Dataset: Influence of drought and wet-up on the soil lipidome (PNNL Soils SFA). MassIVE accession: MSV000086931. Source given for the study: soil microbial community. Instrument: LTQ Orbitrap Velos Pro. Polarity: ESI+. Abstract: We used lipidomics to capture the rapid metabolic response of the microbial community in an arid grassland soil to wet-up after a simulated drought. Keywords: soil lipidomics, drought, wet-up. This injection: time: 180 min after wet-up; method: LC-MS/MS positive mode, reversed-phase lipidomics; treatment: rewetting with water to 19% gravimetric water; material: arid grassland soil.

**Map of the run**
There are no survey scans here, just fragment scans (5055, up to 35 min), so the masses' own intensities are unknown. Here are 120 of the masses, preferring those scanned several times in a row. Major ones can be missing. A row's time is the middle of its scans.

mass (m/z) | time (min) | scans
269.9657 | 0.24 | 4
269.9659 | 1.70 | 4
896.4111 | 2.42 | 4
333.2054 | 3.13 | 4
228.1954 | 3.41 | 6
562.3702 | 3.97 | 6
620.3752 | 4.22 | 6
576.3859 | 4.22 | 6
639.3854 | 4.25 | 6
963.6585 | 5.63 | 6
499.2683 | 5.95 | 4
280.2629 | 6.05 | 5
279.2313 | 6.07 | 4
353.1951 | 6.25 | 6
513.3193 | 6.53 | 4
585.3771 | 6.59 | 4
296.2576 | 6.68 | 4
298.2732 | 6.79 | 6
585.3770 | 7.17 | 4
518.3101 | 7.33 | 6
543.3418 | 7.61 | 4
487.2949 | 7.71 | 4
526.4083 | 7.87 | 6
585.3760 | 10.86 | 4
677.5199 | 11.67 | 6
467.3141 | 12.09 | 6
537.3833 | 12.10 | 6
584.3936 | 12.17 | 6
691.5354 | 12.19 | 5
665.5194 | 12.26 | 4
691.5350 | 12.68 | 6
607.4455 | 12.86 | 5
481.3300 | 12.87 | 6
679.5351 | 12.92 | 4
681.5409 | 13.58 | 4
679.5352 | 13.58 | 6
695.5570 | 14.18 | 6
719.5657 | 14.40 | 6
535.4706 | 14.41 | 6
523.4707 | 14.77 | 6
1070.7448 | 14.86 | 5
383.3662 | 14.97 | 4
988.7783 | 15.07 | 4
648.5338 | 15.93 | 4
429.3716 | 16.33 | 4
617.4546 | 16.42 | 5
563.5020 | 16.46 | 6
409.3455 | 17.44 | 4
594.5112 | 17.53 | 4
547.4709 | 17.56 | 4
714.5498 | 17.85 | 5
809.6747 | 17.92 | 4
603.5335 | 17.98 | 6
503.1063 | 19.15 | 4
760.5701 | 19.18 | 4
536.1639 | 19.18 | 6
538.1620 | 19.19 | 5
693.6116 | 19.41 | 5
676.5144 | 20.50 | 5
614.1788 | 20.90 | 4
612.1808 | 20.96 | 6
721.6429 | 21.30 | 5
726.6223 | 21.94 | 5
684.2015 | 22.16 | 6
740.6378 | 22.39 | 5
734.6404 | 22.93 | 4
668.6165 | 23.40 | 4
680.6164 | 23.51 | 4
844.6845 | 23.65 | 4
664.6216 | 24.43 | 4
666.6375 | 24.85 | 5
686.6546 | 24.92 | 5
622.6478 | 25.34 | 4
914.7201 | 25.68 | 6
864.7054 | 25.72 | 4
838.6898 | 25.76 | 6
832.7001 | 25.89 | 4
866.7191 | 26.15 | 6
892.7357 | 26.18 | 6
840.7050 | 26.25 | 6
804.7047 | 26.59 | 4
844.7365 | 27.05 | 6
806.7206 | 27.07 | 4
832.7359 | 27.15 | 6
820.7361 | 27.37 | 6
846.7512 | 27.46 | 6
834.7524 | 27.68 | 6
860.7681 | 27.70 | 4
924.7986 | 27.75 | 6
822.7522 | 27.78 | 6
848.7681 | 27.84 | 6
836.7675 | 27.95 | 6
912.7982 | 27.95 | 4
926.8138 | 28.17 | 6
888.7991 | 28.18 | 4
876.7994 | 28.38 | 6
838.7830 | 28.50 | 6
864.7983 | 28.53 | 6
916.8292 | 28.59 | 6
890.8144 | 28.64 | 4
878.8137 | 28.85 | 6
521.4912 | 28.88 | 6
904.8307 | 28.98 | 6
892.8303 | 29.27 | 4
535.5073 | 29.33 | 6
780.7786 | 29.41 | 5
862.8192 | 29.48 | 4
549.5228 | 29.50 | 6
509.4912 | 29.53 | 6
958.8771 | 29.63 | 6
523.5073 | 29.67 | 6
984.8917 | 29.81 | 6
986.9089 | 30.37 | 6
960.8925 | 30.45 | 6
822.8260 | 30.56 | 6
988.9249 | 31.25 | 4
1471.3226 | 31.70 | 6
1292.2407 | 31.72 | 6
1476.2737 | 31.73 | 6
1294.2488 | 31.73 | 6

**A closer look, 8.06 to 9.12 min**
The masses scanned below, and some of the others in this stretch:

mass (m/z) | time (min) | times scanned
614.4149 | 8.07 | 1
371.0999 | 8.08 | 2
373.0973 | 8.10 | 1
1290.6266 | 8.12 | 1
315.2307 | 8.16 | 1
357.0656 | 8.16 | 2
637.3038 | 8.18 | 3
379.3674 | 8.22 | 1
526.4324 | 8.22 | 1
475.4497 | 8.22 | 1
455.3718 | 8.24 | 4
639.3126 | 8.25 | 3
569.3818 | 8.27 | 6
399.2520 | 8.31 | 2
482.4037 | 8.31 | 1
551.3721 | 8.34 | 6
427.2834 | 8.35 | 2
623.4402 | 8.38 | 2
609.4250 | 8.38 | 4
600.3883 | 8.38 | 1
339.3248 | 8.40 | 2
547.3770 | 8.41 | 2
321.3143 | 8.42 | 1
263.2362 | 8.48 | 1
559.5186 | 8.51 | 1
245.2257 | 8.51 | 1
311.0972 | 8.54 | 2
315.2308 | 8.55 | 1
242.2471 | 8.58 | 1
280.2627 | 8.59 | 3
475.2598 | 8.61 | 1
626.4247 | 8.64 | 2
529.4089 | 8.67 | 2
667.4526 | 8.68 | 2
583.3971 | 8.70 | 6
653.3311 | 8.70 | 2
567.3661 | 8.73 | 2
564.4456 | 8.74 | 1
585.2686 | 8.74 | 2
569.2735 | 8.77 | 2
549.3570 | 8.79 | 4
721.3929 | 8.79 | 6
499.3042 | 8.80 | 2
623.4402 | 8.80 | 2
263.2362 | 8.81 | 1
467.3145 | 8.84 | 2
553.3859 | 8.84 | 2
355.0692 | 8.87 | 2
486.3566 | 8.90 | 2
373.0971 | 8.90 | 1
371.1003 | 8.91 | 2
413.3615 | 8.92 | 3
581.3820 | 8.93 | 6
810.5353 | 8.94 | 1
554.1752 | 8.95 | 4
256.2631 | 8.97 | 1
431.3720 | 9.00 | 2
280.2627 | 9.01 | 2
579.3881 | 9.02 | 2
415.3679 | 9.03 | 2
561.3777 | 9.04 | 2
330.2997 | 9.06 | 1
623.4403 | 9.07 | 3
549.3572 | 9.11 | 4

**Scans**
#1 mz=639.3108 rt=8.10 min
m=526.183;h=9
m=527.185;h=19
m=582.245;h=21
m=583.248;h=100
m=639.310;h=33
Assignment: Neutral losses: C4H8 to 583.248. Tentative formulas, best first: C31H47N2O12+ 0.13.

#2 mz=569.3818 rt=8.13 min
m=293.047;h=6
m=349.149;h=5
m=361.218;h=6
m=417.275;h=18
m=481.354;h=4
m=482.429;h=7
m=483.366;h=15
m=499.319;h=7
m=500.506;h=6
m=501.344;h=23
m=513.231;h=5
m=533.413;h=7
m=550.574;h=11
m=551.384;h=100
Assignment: The ion is C35H53O6+. This scan alone may not settle the call. Much of the strong signal is not assigned to this ion.

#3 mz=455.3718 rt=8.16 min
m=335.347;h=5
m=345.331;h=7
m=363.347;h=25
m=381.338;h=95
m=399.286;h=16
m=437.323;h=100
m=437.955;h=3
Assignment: Tentative composition C27H51O5+. This scan alone may not settle the call.

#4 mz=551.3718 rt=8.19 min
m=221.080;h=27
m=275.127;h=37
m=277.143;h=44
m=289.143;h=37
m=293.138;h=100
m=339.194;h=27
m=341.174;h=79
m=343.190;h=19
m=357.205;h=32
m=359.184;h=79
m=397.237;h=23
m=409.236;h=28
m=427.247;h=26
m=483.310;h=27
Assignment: Tentative composition C35H51O5+. Class: Prenol lipids.
Peak formulas, by exact mass: 221.080 C12H13O4+; 275.127 C16H19O4+; 277.143 C16H21O4+; 289.143 C17H21O4+; 293.138 C16H21O5+; 339.194 C22H27O3+; 341.174 C21H25O4+; 343.190 C21H27O4+; 357.205 C22H29O4+; 359.184 C21H27O5+; 397.237 C25H33O4+; 409.236 C26H33O4+; 427.247 C26H35O5+; 483.310 C30H43O5+ (loss of C5H8)

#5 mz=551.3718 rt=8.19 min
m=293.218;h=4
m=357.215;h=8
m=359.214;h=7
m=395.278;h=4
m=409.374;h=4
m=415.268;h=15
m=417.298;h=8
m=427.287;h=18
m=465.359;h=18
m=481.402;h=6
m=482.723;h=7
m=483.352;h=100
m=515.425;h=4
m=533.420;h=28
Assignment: Tentative composition C35H51O5+. This scan alone may not settle the call.

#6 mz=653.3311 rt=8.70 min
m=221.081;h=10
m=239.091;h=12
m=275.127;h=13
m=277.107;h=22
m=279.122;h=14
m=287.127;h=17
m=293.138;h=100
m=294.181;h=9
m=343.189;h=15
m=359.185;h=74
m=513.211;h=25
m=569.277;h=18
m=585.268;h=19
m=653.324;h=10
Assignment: Tentative composition C33H50N4NaO6S+. This scan alone may not settle the call.
Peak formulas, by exact mass: 221.081 C12H13O4+; 279.122 C15H19O5+; 513.211 C24H34N4NaO5S+
Ranked candidates for C33H50N4O6S [M+Na]+: 0.29 Remikiren, CC(C)(C)S(=O)(=O)CC(Cc1ccccc1)C(=O)NC(Cc1cnc[nH]1)C(=O)NC(CC1CCCCC1)C(O)C(O)C1CC1; 0.71 none of these

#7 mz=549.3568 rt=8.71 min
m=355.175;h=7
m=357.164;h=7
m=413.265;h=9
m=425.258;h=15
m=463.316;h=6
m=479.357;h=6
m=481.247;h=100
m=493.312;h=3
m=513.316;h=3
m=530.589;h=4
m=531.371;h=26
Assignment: Tentative composition C36H45N4O+. This scan alone may not settle the call. Much of the strong signal is not assigned to this ion.

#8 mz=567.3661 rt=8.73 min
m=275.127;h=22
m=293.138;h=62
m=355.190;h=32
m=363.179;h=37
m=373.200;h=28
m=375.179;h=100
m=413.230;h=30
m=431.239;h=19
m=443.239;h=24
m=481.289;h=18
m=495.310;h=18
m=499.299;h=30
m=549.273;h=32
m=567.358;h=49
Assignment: Ion C35H51O6+, likely [M+H]+ of C35H50O6; structure open.
Peak formulas, by exact mass: 275.127 C16H19O4+; 293.138 C16H21O5+; 355.190 C22H27O4+; 363.179 C20H27O6+; 373.200 C22H29O5+; 375.179 C21H27O6+; 413.230 C25H33O5+; 495.310 C31H43O5+ (loss of C4H8O)

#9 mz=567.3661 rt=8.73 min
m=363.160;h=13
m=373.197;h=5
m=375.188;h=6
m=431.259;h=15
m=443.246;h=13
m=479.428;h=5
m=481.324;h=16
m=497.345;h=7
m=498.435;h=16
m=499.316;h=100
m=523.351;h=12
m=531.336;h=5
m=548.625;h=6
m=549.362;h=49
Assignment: Tentative composition C35H51O6+. This scan alone may not settle the call. Much of the strong signal is not assigned to this ion.

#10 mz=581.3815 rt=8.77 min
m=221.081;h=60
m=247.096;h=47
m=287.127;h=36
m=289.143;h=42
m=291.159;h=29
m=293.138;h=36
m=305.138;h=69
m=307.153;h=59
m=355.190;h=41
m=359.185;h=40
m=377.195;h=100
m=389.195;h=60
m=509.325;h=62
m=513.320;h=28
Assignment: Tentative composition C36H53O6+.
Peak formulas, by exact mass: 221.081 C12H13O4+; 247.096 C14H15O4+; 287.127 C17H19O4+; 289.143 C17H21O4+; 291.159 C17H23O4+; 293.138 C16H21O5+; 305.138 C17H21O5+; 307.153 C17H23O5+; 355.190 C22H27O4+; 359.185 C21H27O5+; 377.195 C21H29O6+; 389.195 C22H29O6+; 509.325 C32H45O5+ (loss of C4H8O); 513.320 C31H45O6+ (loss of C5H8)

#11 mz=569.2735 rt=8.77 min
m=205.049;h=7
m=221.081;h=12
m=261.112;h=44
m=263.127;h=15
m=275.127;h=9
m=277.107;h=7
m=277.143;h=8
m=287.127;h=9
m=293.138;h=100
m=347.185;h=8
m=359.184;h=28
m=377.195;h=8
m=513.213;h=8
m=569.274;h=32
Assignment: Tentative formulas, best first: C32H41O9+ 0.74. The first would be C32H40O9 as [M+H]+. Under C32H41O9+: fragments: 513.213 C28H33O9+, 377.195 C21H29O6+, 359.184 C21H27O5+, 347.185 C20H27O5+, 293.138 C16H21O5+, 287.127 C17H19O4+, 277.143 C16H21O4+, 277.107 C15H17O5+, 275.127 C16H19O4+, 263.127 C15H19O4+, 261.112 C15H17O4+, 221.081 C12H13O4+, 205.049 C11H9O4+.

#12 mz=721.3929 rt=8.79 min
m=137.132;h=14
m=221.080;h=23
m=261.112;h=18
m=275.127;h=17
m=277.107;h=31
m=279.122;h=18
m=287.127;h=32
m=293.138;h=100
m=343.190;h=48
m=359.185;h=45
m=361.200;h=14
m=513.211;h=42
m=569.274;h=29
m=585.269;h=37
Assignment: Tentative composition C43H53N4O6+. This scan alone may not settle the call.
Peak formulas, by exact mass: 137.132 C10H17+; 221.080 C12H13O4+; 275.127 C16H19O4+; 513.211 C29H29N4O5+; 569.274 C33H37N4O5+; 585.269 C33H37N4O6+

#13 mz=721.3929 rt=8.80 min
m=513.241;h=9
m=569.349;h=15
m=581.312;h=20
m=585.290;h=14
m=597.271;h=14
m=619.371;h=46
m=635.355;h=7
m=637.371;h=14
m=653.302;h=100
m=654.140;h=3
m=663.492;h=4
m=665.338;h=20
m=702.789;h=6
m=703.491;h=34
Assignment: Tentative composition C43H53N4O6+. This scan alone may not settle the call.

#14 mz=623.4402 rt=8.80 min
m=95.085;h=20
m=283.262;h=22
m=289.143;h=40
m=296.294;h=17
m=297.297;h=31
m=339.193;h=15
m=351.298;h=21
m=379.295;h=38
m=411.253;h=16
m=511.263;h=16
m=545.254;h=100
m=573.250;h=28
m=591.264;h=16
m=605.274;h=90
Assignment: Low-mass fragments fit 95.085 C7H11+.

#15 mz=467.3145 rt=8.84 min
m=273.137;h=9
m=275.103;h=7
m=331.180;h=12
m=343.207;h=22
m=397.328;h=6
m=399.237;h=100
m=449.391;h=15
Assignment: The ion is C30H43O4+. This scan alone may not settle the call. Much of the strong signal is not assigned to this ion.

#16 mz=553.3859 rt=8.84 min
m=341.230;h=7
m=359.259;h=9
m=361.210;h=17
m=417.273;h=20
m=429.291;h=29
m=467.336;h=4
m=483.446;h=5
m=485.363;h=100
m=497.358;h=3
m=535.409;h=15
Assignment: Ion C35H53O5+, likely [M+H]+ of C35H52O5; structure open. This scan alone may not settle the call.
Peak formulas, by exact mass: 485.363 C31H49O4+ (loss of C4H4O)
Ranked candidates for C35H52O5 [M+H]+: 0.13 CC(C)=CCCC(C)=CCC12CC3CC(C(C)(C)O)C(CC=C(C)C)(C1=O)C(=O)C(C(=O)C(C)C)(C2=O)C3(C)C; 0.87 none of these

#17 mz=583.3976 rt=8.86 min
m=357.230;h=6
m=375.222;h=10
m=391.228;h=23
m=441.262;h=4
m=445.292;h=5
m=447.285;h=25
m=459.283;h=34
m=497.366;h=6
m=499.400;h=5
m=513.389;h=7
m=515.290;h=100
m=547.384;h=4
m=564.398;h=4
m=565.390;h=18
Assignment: The ion is C36H55O6+. This scan alone may not settle the call. Much of the strong signal is not assigned to this ion.

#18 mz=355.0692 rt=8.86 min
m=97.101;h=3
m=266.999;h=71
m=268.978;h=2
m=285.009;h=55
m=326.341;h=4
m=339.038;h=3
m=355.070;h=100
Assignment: Likely siloxane background ion.

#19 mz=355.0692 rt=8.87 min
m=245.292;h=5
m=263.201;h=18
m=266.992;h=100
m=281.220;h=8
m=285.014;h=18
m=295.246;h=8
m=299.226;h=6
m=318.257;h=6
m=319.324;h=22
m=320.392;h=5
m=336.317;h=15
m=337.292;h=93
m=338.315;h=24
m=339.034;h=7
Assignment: Likely siloxane background ion. This scan alone may not settle the call.

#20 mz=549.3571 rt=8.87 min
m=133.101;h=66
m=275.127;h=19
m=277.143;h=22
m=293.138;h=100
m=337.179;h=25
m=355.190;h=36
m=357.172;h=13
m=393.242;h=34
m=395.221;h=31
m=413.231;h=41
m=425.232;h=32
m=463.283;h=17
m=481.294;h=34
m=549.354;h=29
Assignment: Tentative composition C36H45N4O+. This scan alone may not settle the call.
Peak formulas, by exact mass: 133.101 C10H13+; 275.127 C17H15N4+; 277.143 C17H17N4+; 293.138 C17H17N4O+; 355.190 C23H23N4+; 395.221 C26H27N4+; 413.231 C26H29N4O+; 425.232 C27H29N4O+; 463.283 C31H35N4+ (loss of C5H10O); 481.294 C31H37N4O+ (loss of C5H8); 549.354 C36H45N4O+ precursor

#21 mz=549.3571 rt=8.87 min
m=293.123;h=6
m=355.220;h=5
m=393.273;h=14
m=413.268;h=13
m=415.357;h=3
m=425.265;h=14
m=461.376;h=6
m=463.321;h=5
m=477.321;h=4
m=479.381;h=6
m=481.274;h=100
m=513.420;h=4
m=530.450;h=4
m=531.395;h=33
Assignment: Tentative composition C36H45N4O+. This scan alone may not settle the call. Much of the strong signal is not assigned to this ion.

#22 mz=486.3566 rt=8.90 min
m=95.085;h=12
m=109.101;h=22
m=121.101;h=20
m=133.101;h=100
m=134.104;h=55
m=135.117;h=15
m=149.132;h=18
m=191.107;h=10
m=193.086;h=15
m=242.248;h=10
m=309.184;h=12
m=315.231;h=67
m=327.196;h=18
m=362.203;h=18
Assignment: Ion C30H48NO4+, likely [M+NH4]+ of C30H44O4; structure open.
Peak formulas, by exact mass: 95.085 C7H11+; 109.101 C8H13+; 121.101 C9H13+; 133.101 C10H13+; 135.117 C10H15+; 149.132 C11H17+; 193.086 C11H13O3+; 315.231 C21H31O2+; 327.196 C21H27O3+

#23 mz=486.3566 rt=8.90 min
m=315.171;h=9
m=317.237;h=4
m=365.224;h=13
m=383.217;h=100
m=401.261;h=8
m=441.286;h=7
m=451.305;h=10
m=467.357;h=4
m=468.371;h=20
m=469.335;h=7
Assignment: Tentative composition C30H48NO4+. This scan alone may not settle the call. Much of the strong signal is not assigned to this ion.

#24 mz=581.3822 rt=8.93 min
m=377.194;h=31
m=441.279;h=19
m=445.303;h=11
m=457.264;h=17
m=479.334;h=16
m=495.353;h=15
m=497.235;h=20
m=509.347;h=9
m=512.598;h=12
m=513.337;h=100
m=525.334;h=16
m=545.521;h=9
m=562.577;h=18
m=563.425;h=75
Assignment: Tentative composition C36H53O6+. This scan alone may not settle the call.

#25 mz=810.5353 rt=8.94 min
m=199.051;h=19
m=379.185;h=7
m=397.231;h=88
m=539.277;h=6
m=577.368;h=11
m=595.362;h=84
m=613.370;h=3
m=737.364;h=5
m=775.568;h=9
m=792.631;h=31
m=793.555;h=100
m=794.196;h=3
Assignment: The ion is C44H76NO12+. This scan alone may not settle the call.

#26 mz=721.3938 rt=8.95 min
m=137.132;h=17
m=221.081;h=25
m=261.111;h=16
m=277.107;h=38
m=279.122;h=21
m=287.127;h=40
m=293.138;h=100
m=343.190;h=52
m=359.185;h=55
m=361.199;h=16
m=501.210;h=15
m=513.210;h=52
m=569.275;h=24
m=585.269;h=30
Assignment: Tentative formulas, best first: C42H57O10+ 0.76. The first would be C42H56O10 as [M+H]+. Under C42H57O10+: peaks explained: 585.269 C32H41O10+, 513.210 C28H33O9+, 501.210 C27H33O9+, 361.199 C21H29O5+, 359.185 C21H27O5+, 343.190 C21H27O4+, 293.138 C16H21O5+, 287.127 C17H19O4+, 279.122 C15H19O5+, 277.107 C15H17O5+, 261.111 C15H17O4+, 221.081 C12H13O4+, 137.132 C10H17+.

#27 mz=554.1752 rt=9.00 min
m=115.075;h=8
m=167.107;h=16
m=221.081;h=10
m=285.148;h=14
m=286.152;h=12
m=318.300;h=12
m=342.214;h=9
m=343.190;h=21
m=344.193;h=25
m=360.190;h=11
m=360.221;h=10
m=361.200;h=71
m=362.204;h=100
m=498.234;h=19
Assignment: Low-mass fragments fit 167.107 C10H15O2+, 115.075 C6H11O2+.

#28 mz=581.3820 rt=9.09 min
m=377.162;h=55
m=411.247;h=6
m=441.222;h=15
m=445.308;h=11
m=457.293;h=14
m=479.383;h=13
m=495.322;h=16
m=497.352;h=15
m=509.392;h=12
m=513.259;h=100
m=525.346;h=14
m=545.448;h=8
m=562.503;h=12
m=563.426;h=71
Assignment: Tentative composition C36H53O6+. This scan alone may not settle the call. Much of the strong signal is not assigned to this ion.

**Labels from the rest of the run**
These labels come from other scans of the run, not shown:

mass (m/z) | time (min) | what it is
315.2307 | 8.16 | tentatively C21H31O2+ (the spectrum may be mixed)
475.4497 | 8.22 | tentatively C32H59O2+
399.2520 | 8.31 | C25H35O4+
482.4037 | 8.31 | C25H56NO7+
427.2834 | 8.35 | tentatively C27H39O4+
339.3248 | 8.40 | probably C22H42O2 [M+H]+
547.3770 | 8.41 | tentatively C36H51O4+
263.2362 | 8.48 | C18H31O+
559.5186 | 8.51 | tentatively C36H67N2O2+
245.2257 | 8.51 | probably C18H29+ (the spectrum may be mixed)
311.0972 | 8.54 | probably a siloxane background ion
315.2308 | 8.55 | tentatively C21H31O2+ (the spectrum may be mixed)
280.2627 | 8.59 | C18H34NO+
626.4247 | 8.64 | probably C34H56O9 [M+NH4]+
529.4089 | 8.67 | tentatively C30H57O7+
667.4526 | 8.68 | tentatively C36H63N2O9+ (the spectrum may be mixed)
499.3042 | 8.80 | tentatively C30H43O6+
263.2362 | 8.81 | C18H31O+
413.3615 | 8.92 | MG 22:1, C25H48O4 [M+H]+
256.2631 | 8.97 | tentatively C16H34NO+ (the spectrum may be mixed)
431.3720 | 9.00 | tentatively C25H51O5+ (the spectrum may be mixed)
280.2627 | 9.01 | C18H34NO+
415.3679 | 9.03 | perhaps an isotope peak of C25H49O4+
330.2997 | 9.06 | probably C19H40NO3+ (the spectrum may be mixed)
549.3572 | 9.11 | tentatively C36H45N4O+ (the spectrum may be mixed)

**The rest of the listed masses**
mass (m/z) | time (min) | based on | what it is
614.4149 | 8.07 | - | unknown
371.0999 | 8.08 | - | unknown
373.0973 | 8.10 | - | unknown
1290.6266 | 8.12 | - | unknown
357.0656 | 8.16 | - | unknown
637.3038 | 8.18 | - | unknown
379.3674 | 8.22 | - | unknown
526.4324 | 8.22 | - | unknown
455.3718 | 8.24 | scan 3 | tentatively C27H51O5+
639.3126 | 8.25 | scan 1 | unknown
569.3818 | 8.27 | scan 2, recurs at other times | probably C35H53O6+ (the spectrum may be mixed) (perhaps background, or a peak's tail)
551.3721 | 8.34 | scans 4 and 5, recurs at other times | tentatively C35H51O5+ (perhaps background, or a peak's tail)
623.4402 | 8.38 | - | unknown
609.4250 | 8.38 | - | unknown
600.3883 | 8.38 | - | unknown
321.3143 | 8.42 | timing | probably [M+H-H2O]+ of the molecule that gives 339.3248 (C22H42O2)
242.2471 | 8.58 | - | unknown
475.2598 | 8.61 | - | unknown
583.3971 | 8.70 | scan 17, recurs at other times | probably C36H55O6+ (the spectrum may be mixed) (perhaps background, or a peak's tail)
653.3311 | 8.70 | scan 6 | tentatively C33H50N4NaO6S+
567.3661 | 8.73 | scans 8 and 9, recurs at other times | probably C35H50O6 [M+H]+ (perhaps background, or a peak's tail)
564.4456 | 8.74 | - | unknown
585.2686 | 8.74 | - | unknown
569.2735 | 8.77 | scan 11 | unknown
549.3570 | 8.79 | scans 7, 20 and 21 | tentatively C36H45N4O+ (the spectrum may be mixed)
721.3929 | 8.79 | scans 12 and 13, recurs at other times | tentatively C43H53N4O6+ (perhaps background, or a peak's tail)
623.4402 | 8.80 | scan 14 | unknown
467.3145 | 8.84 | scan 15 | probably C30H43O4+ (the spectrum may be mixed)
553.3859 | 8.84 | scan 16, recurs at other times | probably C35H52O5 [M+H]+ (perhaps background, or a peak's tail)
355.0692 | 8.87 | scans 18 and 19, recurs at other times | probably a siloxane background ion (perhaps background, or a peak's tail)
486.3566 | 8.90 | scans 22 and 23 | probably C30H44O4 [M+NH4]+
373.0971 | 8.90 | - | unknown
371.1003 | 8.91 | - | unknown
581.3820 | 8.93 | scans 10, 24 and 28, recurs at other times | tentatively C36H53O6+ (perhaps background, or a peak's tail)
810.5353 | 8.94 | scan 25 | probably C44H76NO12+
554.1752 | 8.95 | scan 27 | unknown
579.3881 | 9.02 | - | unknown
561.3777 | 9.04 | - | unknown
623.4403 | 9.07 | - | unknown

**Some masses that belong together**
- At 8.40 min, 2 masses probably come from one molecule, C22H42O2: 339.3248 [M+H]+ and 321.3143 [M+H-H2O]+.